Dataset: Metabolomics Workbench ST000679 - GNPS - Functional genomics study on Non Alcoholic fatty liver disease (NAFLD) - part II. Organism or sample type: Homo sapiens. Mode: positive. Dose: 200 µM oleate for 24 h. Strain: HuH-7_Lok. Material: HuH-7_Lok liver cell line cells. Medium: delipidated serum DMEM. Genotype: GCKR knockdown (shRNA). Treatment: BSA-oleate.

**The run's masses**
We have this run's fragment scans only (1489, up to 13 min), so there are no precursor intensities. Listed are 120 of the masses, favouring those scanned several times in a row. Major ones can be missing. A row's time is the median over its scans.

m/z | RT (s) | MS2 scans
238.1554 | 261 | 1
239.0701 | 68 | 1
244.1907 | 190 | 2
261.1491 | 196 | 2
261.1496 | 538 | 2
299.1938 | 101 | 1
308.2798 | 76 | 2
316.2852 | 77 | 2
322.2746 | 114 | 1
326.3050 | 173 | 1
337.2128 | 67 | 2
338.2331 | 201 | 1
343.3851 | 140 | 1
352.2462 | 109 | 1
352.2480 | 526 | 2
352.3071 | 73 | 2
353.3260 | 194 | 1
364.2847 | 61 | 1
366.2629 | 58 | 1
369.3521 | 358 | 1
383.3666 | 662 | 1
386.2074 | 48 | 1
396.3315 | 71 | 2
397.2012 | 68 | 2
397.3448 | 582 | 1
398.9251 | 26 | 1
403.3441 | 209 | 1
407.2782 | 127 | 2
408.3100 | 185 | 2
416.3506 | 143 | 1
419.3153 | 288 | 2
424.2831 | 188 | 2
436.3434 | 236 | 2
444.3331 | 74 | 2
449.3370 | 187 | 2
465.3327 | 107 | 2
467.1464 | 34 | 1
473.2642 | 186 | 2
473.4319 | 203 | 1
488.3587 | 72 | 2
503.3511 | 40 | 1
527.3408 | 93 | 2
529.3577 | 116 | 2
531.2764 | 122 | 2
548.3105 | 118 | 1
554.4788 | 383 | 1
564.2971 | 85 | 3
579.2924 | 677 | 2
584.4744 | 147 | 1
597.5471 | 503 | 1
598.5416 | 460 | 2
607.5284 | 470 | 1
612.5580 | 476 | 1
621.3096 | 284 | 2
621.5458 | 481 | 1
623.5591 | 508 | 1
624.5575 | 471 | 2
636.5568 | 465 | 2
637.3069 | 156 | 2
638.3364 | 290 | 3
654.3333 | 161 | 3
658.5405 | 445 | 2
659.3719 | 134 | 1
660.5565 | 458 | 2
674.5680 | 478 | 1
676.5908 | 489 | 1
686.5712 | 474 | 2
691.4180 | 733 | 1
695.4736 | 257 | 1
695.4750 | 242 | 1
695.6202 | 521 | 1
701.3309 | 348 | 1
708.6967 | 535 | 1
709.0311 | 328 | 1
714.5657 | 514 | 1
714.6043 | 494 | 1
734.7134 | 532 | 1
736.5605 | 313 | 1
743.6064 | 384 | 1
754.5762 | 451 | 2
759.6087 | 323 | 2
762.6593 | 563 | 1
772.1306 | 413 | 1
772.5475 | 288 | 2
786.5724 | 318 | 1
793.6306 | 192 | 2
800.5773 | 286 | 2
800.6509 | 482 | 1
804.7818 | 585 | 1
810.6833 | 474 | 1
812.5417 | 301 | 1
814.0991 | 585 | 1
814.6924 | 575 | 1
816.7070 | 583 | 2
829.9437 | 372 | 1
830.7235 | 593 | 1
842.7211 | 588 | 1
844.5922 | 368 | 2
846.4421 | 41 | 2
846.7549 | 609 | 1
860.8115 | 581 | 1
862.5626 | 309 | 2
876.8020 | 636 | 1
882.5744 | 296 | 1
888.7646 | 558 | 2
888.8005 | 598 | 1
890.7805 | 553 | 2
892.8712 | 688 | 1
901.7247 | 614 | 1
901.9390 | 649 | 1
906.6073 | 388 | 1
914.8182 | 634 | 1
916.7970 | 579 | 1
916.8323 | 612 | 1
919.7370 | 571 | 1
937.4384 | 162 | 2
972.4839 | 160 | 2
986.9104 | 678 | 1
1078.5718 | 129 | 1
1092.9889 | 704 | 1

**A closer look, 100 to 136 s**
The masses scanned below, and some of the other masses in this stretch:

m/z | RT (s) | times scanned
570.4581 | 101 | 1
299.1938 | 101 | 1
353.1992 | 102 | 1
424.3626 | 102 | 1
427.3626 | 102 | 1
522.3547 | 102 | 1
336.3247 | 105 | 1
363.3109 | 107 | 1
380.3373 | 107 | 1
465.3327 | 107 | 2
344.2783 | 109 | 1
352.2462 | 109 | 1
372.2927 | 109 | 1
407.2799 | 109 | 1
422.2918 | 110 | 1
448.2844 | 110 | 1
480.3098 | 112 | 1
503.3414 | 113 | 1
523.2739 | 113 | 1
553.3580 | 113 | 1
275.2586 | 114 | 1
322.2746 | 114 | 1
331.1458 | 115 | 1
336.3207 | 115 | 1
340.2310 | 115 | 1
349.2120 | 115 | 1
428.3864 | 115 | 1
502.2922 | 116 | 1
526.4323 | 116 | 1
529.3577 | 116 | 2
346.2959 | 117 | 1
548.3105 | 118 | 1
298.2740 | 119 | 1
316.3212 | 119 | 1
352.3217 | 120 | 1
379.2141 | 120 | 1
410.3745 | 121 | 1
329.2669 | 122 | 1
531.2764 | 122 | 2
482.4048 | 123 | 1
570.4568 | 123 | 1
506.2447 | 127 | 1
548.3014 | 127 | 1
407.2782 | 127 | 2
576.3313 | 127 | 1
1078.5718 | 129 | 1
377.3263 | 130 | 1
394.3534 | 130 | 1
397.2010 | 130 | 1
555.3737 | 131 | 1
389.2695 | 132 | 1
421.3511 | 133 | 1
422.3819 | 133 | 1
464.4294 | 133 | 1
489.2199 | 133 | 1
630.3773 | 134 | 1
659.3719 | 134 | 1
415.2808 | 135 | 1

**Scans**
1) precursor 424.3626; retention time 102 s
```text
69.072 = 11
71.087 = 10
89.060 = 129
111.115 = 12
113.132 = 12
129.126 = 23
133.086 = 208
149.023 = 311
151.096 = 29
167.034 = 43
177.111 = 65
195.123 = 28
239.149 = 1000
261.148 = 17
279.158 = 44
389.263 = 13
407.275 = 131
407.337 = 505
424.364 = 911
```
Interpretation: Neutral losses: NH3 to 407.337. Tentatively Laureth-5, CCCCCCCCCCCCOCCOCCOCCOCCOCCO or a related isomer (C22H46O6, [M+NH4]+). Estimated probability 0.67. Likely class: Organooxygen compounds.

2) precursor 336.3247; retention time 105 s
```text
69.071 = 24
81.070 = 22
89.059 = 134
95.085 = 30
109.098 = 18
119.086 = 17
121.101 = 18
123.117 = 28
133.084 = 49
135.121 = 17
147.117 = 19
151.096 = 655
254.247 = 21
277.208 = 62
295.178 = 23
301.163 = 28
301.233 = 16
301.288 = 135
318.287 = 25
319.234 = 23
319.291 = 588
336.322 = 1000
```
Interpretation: Neutral losses: H2O + NH3 to 301.288. Small ions: 89.059 C4H9O2+. Often a marker: 89.059 (polyethylene glycol unit); isomers are possible. No formula scored well. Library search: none.

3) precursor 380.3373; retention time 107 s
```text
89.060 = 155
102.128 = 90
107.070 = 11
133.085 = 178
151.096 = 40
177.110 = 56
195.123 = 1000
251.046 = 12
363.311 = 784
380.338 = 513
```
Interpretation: Neutral losses: NH3 to 363.311. [M+NH4]+ of C20H42O5; probably 3,6,9,12-Tetraoxatetracosan-1-ol, CCCCCCCCCCCCOCCOCCOCCOCCO or a near isomer. Estimated probability 0.79. Likely class: Organooxygen compounds.

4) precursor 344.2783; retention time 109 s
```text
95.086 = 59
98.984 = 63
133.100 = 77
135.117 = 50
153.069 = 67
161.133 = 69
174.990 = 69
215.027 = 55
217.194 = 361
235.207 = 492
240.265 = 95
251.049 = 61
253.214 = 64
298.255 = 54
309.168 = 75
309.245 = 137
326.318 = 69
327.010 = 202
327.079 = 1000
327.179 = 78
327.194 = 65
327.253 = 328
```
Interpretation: Best ion formula, uncertain: C19H38NO4+. Another ion of the same compound would help confirm this.

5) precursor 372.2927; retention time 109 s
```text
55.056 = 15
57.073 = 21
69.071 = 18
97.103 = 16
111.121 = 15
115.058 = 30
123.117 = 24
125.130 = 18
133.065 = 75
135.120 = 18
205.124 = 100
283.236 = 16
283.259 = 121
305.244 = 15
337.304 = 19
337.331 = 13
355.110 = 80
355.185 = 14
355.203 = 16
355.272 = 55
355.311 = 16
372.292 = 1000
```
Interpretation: Best ion formula, uncertain: C21H42NO2S+. The call may need more than this one scan.

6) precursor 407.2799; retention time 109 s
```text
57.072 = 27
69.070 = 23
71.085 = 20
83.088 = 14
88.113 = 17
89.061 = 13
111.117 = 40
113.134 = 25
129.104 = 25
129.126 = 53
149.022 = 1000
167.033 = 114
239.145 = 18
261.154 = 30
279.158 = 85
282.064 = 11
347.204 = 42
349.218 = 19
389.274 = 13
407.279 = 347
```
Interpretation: Assigned product ions: 167.033 C8H7O4+, 149.022 C8H5O3+. Likely formula C24H38O5 ([M+H]+, ion C24H39O5+). Estimated probability 0.97. Likely class: Benzene and substituted derivatives.
Structure candidates for C24H38O5 [M+H]+, most likely first: CCCCC(CC)COC(=O)c1ccccc1C(=O)OCC(CC)CC(O)CC, p=0.05 | CCCCCCCCOC(=O)c1ccccc1C(=O)OCCCCCCCCO (in silico), p=0.05 | not listed, p=0.90

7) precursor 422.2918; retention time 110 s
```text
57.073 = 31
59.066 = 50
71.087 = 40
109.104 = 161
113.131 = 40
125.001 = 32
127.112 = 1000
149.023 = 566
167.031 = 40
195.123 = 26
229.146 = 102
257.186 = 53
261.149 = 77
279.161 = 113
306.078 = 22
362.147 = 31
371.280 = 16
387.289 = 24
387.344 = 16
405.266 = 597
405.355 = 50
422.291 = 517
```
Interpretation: Neutral losses: NH3 to 405.266. Assigned product ions: 405.266 C24H37O5+, 149.023 C8H5O3+, 127.112 C8H15O+. Likely formula C24H36O5 ([M+NH4]+, ion C24H40NO5+). Estimated probability 0.85. Likely class: Benzene and substituted derivatives.

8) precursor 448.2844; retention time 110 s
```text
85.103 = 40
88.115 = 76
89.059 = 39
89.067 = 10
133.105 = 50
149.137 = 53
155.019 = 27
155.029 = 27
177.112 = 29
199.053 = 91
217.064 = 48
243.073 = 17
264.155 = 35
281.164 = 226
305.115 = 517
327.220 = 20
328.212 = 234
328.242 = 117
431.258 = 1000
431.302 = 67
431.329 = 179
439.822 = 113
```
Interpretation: Neutral losses: NH3 to 431.258. Formula candidates: C21H42N3O5S+ 0.56. The first would be C21H41N3O5S as [M+H]+. Assuming C21H42N3O5S+: assigned ions: 431.258 C21H39N2O5S+, 305.115 C12H21N2O5S+. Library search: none.

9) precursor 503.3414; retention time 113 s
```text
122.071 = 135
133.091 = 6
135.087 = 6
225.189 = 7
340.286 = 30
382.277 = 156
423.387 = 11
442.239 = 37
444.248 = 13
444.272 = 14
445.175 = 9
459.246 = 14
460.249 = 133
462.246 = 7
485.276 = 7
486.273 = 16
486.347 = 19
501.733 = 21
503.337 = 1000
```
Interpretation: Likely formula C28H47N4O2S ([M]+, ion C28H47N4O2S+). Estimated probability 0.83. Likely class: Diazines.
Structure candidates for C28H47N4O2S [M]+, most likely first: CCCCCCCCCCCCCCCC(=O)OCCc1sc[n+](Cc2cnc(C)nc2N)c1C (in silico), p=0.16 | CCCCCCCCCCCCCCCC(=O)Nc1nc(C)ncc1C[n+]1csc(CCO)c1C (in silico), p=0.05 | not listed, p=0.79

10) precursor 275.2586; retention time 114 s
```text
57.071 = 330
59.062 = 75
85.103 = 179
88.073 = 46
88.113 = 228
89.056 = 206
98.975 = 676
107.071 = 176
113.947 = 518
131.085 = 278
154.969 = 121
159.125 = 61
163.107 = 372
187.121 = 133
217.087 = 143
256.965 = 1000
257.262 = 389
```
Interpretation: Best ion formula, uncertain: C16H35O3+. The call may need more than this one scan.

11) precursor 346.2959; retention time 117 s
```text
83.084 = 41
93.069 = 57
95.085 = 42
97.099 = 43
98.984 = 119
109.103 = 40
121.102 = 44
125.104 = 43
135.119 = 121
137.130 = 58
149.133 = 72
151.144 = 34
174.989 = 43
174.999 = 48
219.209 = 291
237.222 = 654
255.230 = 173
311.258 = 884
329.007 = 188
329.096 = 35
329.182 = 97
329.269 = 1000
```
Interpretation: Neutral losses: NH3 to 329.269, H2O + NH3 to 311.258. Likely formula C19H36O4 ([M+NH4]+, ion C19H40NO4+). Estimated probability 0.97. Likely class: Glycerolipids.

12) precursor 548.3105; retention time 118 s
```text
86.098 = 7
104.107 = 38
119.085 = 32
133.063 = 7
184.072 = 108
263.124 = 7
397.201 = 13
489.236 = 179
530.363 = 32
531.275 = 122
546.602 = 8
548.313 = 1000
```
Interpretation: Neutral losses: C3H9N to 489.236. Small ions: 119.085 C9H11+, 104.107 C5H14NO+. Often a marker: 104.107 (choline); isomers are possible. No formula scored well. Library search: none.

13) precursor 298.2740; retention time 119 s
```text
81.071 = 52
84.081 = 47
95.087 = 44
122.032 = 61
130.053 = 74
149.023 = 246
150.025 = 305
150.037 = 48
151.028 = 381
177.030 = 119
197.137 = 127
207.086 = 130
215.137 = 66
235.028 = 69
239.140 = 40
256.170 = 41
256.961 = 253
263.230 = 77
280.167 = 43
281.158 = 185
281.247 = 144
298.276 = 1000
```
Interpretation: Neutral losses: NH3 to 281.247. Peaks explained: 281.247 C18H33O2+, 95.087 C7H11+, 84.081 C5H10N+. Composition C18H36NO2+; not identified further.

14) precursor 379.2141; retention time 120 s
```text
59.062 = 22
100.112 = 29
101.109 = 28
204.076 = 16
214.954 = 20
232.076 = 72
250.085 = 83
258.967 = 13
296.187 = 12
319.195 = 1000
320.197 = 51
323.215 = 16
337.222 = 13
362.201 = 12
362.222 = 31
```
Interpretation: Formula candidates: C22H27N4O2+ 0.18. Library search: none.

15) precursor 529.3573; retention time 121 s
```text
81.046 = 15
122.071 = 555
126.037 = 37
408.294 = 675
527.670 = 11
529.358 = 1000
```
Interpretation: Fragment formulas: 408.294 C24H42NO2S+, 126.037 C6H8NS+, 122.071 C6H8N3+. Likely formula C30H49N4O2S ([M]+, ion C30H49N4O2S+). Estimated probability 0.88. Likely class: Diazines.
Structure candidates for C30H49N4O2S [M]+, most likely first: CCCCCCCCC=CCCCCCCCC(=O)OCCc1sc[n+](Cc2cnc(C)nc2N)c1C (in silico), p=0.14 | not listed, p=0.86

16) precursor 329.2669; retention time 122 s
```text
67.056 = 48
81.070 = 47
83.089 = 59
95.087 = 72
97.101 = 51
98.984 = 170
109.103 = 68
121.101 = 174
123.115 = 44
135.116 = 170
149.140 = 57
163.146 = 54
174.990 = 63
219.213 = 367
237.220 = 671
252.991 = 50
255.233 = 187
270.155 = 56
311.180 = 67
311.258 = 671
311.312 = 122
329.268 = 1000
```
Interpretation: Probably MG 16:1, C19H36O4, as [M+H]+. Estimated probability 0.77.

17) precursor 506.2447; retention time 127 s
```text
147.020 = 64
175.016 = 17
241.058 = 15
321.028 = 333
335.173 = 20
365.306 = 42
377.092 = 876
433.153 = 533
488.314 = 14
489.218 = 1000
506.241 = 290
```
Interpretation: Neutral losses: NH3 to 489.218. Likely formula C23H38O7P2 ([M+NH4]+, ion C23H42NO7P2+). Estimated probability 0.81.
Structure candidates for C23H38O7P2 [M+NH4]+, most likely first: CC(C)(C)c1cc(C(C)(C)C)c(OP2OCC3(CO2)COP(=O)(O)OC3)c(C(C)(C)C)c1 (in silico), p=0.18 | not listed, p=0.82

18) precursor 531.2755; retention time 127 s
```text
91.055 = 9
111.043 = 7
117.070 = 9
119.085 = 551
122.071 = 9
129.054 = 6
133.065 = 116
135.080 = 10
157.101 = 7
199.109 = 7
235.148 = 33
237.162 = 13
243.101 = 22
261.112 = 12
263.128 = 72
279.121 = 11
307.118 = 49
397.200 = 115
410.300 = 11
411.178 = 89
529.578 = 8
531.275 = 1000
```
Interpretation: Best ion formula, uncertain: C33H39O6+. Another ion of the same compound would help confirm this. Estimated probability 0.88.

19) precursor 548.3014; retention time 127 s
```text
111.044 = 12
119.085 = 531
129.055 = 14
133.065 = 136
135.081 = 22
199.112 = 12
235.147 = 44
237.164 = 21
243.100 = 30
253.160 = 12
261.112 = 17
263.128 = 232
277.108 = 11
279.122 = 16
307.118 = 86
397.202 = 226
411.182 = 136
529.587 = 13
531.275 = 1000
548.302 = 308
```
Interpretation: Neutral losses: NH3 to 531.275. Likely formula C33H38O6 ([M+NH4]+, ion C33H42NO6+). Estimated probability 0.90.

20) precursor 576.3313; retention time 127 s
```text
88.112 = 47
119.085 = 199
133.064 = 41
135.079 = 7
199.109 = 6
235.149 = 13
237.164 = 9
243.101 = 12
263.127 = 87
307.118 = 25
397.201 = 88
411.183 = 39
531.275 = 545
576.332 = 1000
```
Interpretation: Neutral losses: C2H7N to 531.275. Small ions: 119.085 C9H11+, 88.112 C5H14N+. Formula candidates: C35H46NO6+ 0.21. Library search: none.

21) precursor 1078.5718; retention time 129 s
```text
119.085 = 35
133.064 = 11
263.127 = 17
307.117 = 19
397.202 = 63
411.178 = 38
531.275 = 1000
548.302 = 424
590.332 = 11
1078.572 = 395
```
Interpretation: Comes out with scan 19, and the two masses fit one molecule, C33H38O6, as [M+NH4]+ there and [2M+NH4]+ here. So this ion is probably C66H80NO12+.

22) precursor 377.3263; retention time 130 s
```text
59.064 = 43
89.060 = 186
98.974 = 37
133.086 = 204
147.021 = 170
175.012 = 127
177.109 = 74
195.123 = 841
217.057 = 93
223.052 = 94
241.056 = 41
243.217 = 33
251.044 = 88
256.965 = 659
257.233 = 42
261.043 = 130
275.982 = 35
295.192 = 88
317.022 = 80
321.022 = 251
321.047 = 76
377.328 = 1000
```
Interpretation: Likely formula C21H44O5 ([M+H]+, ion C21H45O5+).

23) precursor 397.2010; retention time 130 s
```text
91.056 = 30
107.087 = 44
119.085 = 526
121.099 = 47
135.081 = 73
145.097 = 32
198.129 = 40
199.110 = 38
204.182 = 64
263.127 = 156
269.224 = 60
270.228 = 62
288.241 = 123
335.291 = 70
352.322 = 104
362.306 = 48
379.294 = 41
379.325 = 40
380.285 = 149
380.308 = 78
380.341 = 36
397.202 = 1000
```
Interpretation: Best ion formula, uncertain: C24H29O5+. Estimated probability 0.58.

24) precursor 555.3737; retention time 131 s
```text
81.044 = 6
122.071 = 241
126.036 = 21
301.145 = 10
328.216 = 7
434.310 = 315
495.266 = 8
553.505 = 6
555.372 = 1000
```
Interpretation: Peaks explained: 434.310 C26H44NO2S+, 126.036 C6H8NS+, 122.071 C6H8N3+. Best ion formula, uncertain: C32H51N4O2S+. Estimated probability 0.68. Likely class: Diazines.
Structure candidates for C32H51N4O2S [M]+, most likely first: CCCCCC=CCC=CCCCCCCCCCC(=O)OCCc1sc[n+](Cc2cnc(C)nc2N)c1C (in silico), p=0.11 | CCCCCC=CCC=CCCCCCCCCCC(=O)Nc1nc(C)ncc1C[n+]1csc(CCO)c1C (in silico), p=0.04 | not listed, p=0.85

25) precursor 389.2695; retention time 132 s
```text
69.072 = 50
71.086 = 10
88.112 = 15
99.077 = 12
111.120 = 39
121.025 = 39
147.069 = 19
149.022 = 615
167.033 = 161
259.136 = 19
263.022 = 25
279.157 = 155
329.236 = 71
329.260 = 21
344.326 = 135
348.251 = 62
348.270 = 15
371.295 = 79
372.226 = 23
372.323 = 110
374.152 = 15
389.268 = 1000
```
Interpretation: Composition C24H37O4+; not identified further. Another ion of the same compound would help confirm this.

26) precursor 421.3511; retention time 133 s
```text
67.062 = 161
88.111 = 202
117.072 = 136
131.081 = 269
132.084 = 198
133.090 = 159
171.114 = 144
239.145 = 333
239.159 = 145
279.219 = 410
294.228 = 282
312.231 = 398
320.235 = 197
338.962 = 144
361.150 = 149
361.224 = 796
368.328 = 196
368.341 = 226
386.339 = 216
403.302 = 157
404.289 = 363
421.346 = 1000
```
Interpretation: Best ion formula, uncertain: C23H49O6+. Another ion of the same compound would help confirm this.

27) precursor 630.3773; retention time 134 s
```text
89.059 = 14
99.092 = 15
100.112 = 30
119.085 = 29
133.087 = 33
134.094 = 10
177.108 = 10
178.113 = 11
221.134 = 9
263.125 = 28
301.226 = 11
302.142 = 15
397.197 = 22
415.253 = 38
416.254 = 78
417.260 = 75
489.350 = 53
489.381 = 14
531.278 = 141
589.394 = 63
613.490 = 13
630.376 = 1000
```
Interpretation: Small ions: 100.112 C6H14N+, 99.092 C5H11N2+, 89.059 C4H9O2+. No formula scored well. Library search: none.

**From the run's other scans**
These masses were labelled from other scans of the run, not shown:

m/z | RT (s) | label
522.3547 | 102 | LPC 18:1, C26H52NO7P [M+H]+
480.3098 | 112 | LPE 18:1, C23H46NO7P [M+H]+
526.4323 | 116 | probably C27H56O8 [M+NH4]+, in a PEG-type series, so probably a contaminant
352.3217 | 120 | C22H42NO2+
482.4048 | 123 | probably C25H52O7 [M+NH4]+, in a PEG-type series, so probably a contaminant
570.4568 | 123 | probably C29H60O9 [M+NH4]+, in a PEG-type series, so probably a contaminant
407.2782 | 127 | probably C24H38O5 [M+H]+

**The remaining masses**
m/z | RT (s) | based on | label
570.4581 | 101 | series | likely a PEG-type polymer or detergent, in a series with steps of C2H4O
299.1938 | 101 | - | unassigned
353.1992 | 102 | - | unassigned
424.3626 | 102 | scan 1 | tentatively Laureth-5 or an isomer, C22H46O6 [M+NH4]+, usually a lab contaminant
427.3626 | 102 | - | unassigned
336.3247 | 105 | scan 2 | unassigned
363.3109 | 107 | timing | probably [M+H]+ of the molecule that gives 380.3373 (likely 3,6,9,12-Tetraoxatetracosan-1-ol or an isomer), usually a lab contaminant
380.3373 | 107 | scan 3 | likely 3,6,9,12-Tetraoxatetracosan-1-ol or an isomer, C20H42O5 [M+NH4]+, usually a lab contaminant
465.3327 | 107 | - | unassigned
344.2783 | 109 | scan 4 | tentatively C19H38NO4+
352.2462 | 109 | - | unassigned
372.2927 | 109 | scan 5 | tentatively C21H42NO2S+
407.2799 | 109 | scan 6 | probably C24H38O5 [M+H]+
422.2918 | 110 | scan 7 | probably C24H36O5 [M+NH4]+
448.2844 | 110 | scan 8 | unassigned
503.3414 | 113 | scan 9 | probably C28H47N4O2S [M]+
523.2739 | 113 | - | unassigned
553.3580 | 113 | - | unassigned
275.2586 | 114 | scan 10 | tentatively C16H35O3+
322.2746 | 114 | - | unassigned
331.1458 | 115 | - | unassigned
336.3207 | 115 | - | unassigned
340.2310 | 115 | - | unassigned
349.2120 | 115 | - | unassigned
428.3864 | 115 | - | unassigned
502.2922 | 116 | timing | probably [M+Na]+ of the molecule that gives 480.3098 (LPE 18:1)
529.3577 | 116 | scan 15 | probably C30H49N4O2S [M]+
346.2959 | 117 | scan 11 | probably C19H36O4 [M+NH4]+
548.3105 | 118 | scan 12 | unassigned
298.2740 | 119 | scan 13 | probably C18H36NO2+
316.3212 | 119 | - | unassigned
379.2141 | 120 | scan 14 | unassigned
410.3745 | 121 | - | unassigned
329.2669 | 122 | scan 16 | likely MG 16:1, C19H36O4 [M+H]+
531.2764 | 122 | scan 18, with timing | probably [M+H]+ of the molecule that gives 548.3014 (C33H38O6)
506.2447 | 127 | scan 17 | probably C23H38O7P2 [M+NH4]+
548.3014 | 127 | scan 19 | probably C33H38O6 [M+NH4]+
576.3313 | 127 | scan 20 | unassigned
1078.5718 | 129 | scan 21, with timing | probably [2M+NH4]+ of the molecule that gives 548.3014 (C33H38O6)
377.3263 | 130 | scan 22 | probably C21H44O5 [M+H]+
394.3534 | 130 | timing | probably [M+NH4]+ of the molecule that gives 377.3263 (C21H44O5)
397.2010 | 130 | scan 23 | tentatively C24H29O5+
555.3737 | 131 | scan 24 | tentatively C32H51N4O2S+
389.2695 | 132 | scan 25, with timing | probably [M+H-H2O]+ of the molecule that gives 407.2782 (C24H38O5)
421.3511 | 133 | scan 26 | tentatively C23H49O6+
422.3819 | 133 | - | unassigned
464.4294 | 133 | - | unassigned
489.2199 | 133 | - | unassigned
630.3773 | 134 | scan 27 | unassigned
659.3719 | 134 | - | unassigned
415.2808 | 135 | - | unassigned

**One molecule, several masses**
- At 107 s, 2 masses probably come from one molecule, likely 3,6,9,12-Tetraoxatetracosan-1-ol or an isomer (C20H42O5), usually a lab contaminant: 380.3373 [M+NH4]+ and 363.3109 [M+H]+.
- At 112 s, 2 masses probably come from one molecule, LPE 18:1 (C23H46NO7P): 480.3098 [M+H]+ and 502.2922 [M+Na]+.
- At 127 s, 3 masses probably come from one molecule, C33H38O6: 548.3014 [M+NH4]+, 531.2764 [M+H]+ and 1078.5718 [2M+NH4]+.
- At 127 s, 2 masses probably come from one molecule, C24H38O5: 407.2782 [M+H]+ and 389.2695 [M+H-H2O]+.
- At 130 s, 2 masses probably come from one molecule, C21H44O5: 377.3263 [M+H]+ and 394.3534 [M+NH4]+.